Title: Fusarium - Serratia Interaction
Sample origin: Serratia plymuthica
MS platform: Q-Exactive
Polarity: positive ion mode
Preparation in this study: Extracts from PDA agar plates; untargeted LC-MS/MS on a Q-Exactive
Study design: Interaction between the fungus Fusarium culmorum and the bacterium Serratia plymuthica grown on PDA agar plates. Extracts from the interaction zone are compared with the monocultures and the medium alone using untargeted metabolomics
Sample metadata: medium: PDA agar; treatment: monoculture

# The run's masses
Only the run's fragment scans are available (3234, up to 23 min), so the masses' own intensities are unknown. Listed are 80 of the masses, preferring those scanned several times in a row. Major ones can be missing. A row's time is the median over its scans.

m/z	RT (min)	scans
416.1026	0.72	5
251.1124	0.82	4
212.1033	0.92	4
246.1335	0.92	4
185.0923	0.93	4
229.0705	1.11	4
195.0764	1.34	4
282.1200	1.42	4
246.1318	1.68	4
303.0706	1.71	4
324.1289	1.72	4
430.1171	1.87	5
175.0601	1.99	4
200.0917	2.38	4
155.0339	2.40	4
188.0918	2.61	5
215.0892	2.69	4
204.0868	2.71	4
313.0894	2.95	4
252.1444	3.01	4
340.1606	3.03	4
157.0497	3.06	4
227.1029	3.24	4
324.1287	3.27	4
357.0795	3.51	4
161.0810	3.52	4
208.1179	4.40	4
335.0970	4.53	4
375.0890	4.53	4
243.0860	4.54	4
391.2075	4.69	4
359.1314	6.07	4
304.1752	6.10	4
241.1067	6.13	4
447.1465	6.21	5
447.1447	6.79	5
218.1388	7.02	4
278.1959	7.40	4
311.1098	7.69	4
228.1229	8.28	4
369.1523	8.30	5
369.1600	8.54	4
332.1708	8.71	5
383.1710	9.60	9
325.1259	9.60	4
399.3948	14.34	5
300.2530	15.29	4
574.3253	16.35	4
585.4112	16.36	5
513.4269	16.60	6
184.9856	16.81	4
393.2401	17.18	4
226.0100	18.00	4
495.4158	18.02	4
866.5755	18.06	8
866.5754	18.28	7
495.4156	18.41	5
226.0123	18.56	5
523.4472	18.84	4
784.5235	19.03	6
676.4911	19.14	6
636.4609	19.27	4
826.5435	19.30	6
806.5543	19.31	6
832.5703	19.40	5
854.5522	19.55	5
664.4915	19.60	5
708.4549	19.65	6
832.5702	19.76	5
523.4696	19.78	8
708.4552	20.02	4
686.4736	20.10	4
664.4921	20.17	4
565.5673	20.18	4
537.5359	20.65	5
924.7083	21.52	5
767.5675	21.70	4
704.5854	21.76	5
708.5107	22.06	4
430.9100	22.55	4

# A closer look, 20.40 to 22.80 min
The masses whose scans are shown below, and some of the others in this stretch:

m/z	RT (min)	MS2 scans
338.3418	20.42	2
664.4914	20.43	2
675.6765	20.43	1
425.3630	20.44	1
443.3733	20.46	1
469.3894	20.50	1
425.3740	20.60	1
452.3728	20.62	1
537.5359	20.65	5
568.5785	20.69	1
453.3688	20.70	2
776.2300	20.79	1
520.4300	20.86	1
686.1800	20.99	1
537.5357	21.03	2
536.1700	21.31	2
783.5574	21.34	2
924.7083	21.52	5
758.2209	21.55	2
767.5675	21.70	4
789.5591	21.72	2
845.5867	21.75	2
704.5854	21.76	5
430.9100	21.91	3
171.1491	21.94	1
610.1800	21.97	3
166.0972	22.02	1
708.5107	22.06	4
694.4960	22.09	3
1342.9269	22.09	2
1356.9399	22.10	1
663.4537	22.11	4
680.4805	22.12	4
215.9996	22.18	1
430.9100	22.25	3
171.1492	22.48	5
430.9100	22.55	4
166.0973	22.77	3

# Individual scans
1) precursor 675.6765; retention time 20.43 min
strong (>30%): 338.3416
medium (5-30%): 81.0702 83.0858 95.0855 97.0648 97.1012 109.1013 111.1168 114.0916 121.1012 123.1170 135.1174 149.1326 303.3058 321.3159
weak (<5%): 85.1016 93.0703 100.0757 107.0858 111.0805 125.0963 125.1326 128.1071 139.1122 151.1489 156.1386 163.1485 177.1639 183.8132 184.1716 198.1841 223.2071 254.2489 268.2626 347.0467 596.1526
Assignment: Fragment formulas: 338.3416 C22H44NO+, 321.3159 C22H41O+, 97.1012 C7H13+, 83.0858 C6H11+. The ion is C44H87N2O2+. (p = 0.99)

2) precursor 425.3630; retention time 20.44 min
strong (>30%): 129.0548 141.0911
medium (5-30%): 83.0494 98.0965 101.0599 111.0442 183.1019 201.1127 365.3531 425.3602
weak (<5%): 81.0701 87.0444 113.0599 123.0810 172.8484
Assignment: Fragment formulas: 201.1127 C10H17O4+, 183.1019 C10H15O3+, 141.0911 C8H13O2+, 129.0548 C6H9O3+, 111.0442 C6H7O2+, 101.0599 C5H9O2+. Ion C26H49O4+, likely [M+H]+ of C26H48O4; structure open. (p = 0.75) Class: Fatty Acyls.

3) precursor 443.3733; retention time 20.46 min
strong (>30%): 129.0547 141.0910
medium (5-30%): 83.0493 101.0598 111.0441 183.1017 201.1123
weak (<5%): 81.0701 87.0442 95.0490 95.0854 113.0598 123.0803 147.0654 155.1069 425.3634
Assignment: Fragment formulas: 141.0910 C8H13O2+, 129.0547 C6H9O3+, 111.0441 C6H7O2+. Ion C26H51O5+, likely [M+H]+ of C26H50O5; structure open. (p = 0.98)

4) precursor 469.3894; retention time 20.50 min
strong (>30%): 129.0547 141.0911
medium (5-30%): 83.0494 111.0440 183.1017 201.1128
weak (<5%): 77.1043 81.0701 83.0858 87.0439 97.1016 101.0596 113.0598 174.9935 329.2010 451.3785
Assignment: Peaks explained: 141.0911 C8H13O2+, 129.0547 C6H9O3+. Level 4: C28H52O5 | [M+H]+.

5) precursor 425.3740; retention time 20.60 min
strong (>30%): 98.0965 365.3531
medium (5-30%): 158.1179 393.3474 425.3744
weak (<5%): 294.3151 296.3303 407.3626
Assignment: Peaks explained: 393.3474 C24H45N2O2+, 365.3531 C23H45N2O+, 98.0965 C6H12N+. The ion is C25H49N2O3+. (p = 0.99)

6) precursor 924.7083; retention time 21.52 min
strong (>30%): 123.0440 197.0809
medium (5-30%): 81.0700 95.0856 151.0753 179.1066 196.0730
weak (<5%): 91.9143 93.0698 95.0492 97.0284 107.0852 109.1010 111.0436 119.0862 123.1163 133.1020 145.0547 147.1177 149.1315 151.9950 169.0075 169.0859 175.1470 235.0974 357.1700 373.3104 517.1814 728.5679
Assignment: Low-mass fragments fit 95.0856 C7H11+, 81.0700 C6H9+.

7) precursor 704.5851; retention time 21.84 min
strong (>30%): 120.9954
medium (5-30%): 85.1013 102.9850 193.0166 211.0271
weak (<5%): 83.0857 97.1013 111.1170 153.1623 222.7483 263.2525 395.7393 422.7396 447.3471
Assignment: Low-mass fragments fit 85.1013 C6H13+. Candidate ion formulas, none certain: C40H82NO6S+, score 0.12.

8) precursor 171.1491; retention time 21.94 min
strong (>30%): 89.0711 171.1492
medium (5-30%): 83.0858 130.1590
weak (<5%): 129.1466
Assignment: Assigned ions: 89.0711 C3H9N2O+, 83.0858 C6H11+. Ion C9H19N2O+, likely [M+H]+ of C9H18N2O; structure open. (p = 0.94)

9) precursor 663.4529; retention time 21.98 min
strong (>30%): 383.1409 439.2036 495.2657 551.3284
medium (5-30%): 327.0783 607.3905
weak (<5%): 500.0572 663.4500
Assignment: Peaks explained: 551.3284 C34H48O4P+, 495.2657 C30H40O4P+, 439.2036 C26H32O4P+, 383.1409 C22H24O4P+. Level 2: Tris(2,4-di-tert-butylphenyl)phosphate | C42H63O4P | [M+H]+ | CC(C)(C)c1ccc(OP(=O)(Oc2ccc(C(C)(C)C)cc2C(C)(C)C)Oc2ccc(C(C)(C)C)cc2C(C)(C)C)c(C(C)(C)C)c1

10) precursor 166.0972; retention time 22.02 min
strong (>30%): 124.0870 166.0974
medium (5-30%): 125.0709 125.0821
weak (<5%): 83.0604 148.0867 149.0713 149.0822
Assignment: Peaks explained: 125.0709 C6H9N2O+, 124.0870 C6H10N3+. Ion C8H12N3O+, likely [M+H]+ of C8H11N3O; structure open. (p = 0.88).
Structure candidates for C8H11N3O [M+H]+, most likely first:
  N-(2,5-dimethylpyrimidin-4-yl)acetamide, CC(=O)Nc1nc(C)ncc1C (in silico), p=0.09
  CC(=O)Nc1cnc(C)nc1C (in silico), p=0.04
  CC(=O)Nc1nc(C)cnc1C (in silico), p=0.04
  not listed, p=0.83

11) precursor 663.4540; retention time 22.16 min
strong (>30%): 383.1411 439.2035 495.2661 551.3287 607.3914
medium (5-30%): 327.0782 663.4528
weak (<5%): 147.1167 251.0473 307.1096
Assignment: Neutral losses: C4H8 (butene) to 607.3914. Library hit: Tris(2,4-di-tert-butylphenyl)phosphate; C42H63O4P; [M+H]+; CC(C)(C)c1ccc(OP(=O)(Oc2ccc(C(C)(C)C)cc2C(C)(C)C)Oc2ccc(C(C)(C)C)cc2C(C)(C)C)c(C(C)(C)C)c1.

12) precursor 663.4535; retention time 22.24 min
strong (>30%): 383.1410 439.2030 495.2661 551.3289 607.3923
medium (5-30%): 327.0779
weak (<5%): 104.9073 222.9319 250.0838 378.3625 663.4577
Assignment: Fragment formulas: 551.3289 C34H48O4P+, 495.2661 C30H40O4P+. C42H63O4P, seen as [M+H]+. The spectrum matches Tris(2,4-di-tert-butylphenyl)phosphate, CC(C)(C)c1ccc(OP(=O)(Oc2ccc(C(C)(C)C)cc2C(C)(C)C)Oc2ccc(C(C)(C)C)cc2C(C)(C)C)c(C(C)(C)C)c1 (MSI level 2).

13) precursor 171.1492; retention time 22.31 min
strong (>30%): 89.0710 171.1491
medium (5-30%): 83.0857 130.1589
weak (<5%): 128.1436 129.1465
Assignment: Fragment formulas: 89.0710 C3H9N2O+, 83.0857 C6H11+. Ion C9H19N2O+, likely [M+H]+ of C9H18N2O; structure open. (p = 0.94).
Structure candidates for C9H18N2O [M+H]+, most likely first:
  3-Cyclohexyl-1,1-dimethylurea, CN(C)C(=O)NC1CCCCC1, p=0.10
  not listed, p=0.90

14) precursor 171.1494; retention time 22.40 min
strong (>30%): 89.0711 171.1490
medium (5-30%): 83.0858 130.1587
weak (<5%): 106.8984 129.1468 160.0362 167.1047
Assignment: Assigned product ions: 89.0711 C3H9N2O+, 83.0858 C6H11+. Ion C9H19N2O+, likely [M+H]+ of C9H18N2O; structure open. (p = 0.96)

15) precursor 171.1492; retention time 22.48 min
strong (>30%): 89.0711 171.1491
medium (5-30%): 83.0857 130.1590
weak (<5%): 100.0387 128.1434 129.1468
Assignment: Assigned ions: 89.0711 C3H9N2O+, 83.0857 C6H11+. Ion C9H19N2O+, likely [M+H]+ of C9H18N2O; structure open. (p = 0.96)

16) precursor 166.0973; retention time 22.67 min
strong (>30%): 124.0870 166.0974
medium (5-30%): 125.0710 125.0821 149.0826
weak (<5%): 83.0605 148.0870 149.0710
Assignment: Peaks explained: 125.0710 C6H9N2O+, 124.0870 C6H10N3+. Ion C8H12N3O+, likely [M+H]+ of C8H11N3O; structure open. (p = 0.88).
Structure candidates for C8H11N3O [M+H]+, most likely first:
  N-(2,5-dimethylpyrimidin-4-yl)acetamide, CC(=O)Nc1nc(C)ncc1C (in silico), p=0.09
  CC(=O)Nc1cnc(C)nc1C (in silico), p=0.04
  CC(=O)Nc1nc(C)cnc1C (in silico), p=0.04
  not listed, p=0.83

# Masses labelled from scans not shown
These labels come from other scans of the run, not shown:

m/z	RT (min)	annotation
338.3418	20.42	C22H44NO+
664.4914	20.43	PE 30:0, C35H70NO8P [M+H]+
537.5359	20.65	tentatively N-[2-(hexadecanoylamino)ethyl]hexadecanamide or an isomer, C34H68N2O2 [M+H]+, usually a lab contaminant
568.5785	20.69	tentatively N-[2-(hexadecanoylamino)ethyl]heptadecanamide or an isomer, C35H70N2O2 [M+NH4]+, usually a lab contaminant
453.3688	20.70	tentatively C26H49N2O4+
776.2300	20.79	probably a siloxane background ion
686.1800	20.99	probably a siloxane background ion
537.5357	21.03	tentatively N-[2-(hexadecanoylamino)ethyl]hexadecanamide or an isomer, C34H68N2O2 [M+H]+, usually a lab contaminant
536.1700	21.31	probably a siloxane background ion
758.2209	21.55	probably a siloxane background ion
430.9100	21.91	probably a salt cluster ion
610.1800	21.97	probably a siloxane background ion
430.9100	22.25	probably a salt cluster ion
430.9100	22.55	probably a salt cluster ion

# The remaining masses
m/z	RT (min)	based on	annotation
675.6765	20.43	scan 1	C44H87N2O2+
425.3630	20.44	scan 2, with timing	probably [M+H-H2O]+ of the molecule that gives 443.3733 (C26H50O5)
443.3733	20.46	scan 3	probably C26H50O5 [M+H]+
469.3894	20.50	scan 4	probably C28H52O5 [M+H]+
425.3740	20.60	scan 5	C25H49N2O3+
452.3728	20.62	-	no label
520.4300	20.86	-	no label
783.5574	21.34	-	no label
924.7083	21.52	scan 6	no label
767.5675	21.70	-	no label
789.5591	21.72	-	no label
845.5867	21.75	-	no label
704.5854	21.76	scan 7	no label
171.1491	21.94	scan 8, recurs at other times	probably C9H18N2O [M+H]+ (perhaps background, or a peak's tail)
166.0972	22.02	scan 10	probably C8H11N3O [M+H]+
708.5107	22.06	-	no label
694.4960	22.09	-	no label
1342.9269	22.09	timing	probably [2M+NH4]+ of the molecule that gives 663.4537 (putatively Tris(2,4-di-tert-butylphenyl)phosphate), usually a lab contaminant
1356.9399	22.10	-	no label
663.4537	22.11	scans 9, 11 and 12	putatively Tris(2,4-di-tert-butylphenyl)phosphate, C42H63O4P [M+H]+, usually a lab contaminant
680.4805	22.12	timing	probably [M+NH4]+ of the molecule that gives 663.4537 (putatively Tris(2,4-di-tert-butylphenyl)phosphate), usually a lab contaminant
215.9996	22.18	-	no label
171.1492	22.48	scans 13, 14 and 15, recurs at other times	probably C9H18N2O [M+H]+ (perhaps background, or a peak's tail)
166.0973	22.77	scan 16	probably C8H11N3O [M+H]+

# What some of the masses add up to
- At 20.46 min, 2 masses probably come from one molecule, C26H50O5: 443.3733 [M+H]+ and 425.3630 [M+H-H2O]+.
- At 22.11 min, 3 masses probably come from one molecule, putatively Tris(2,4-di-tert-butylphenyl)phosphate (C42H63O4P), usually a lab contaminant: 663.4537 [M+H]+, 680.4805 [M+NH4]+ and 1342.9269 [2M+NH4]+.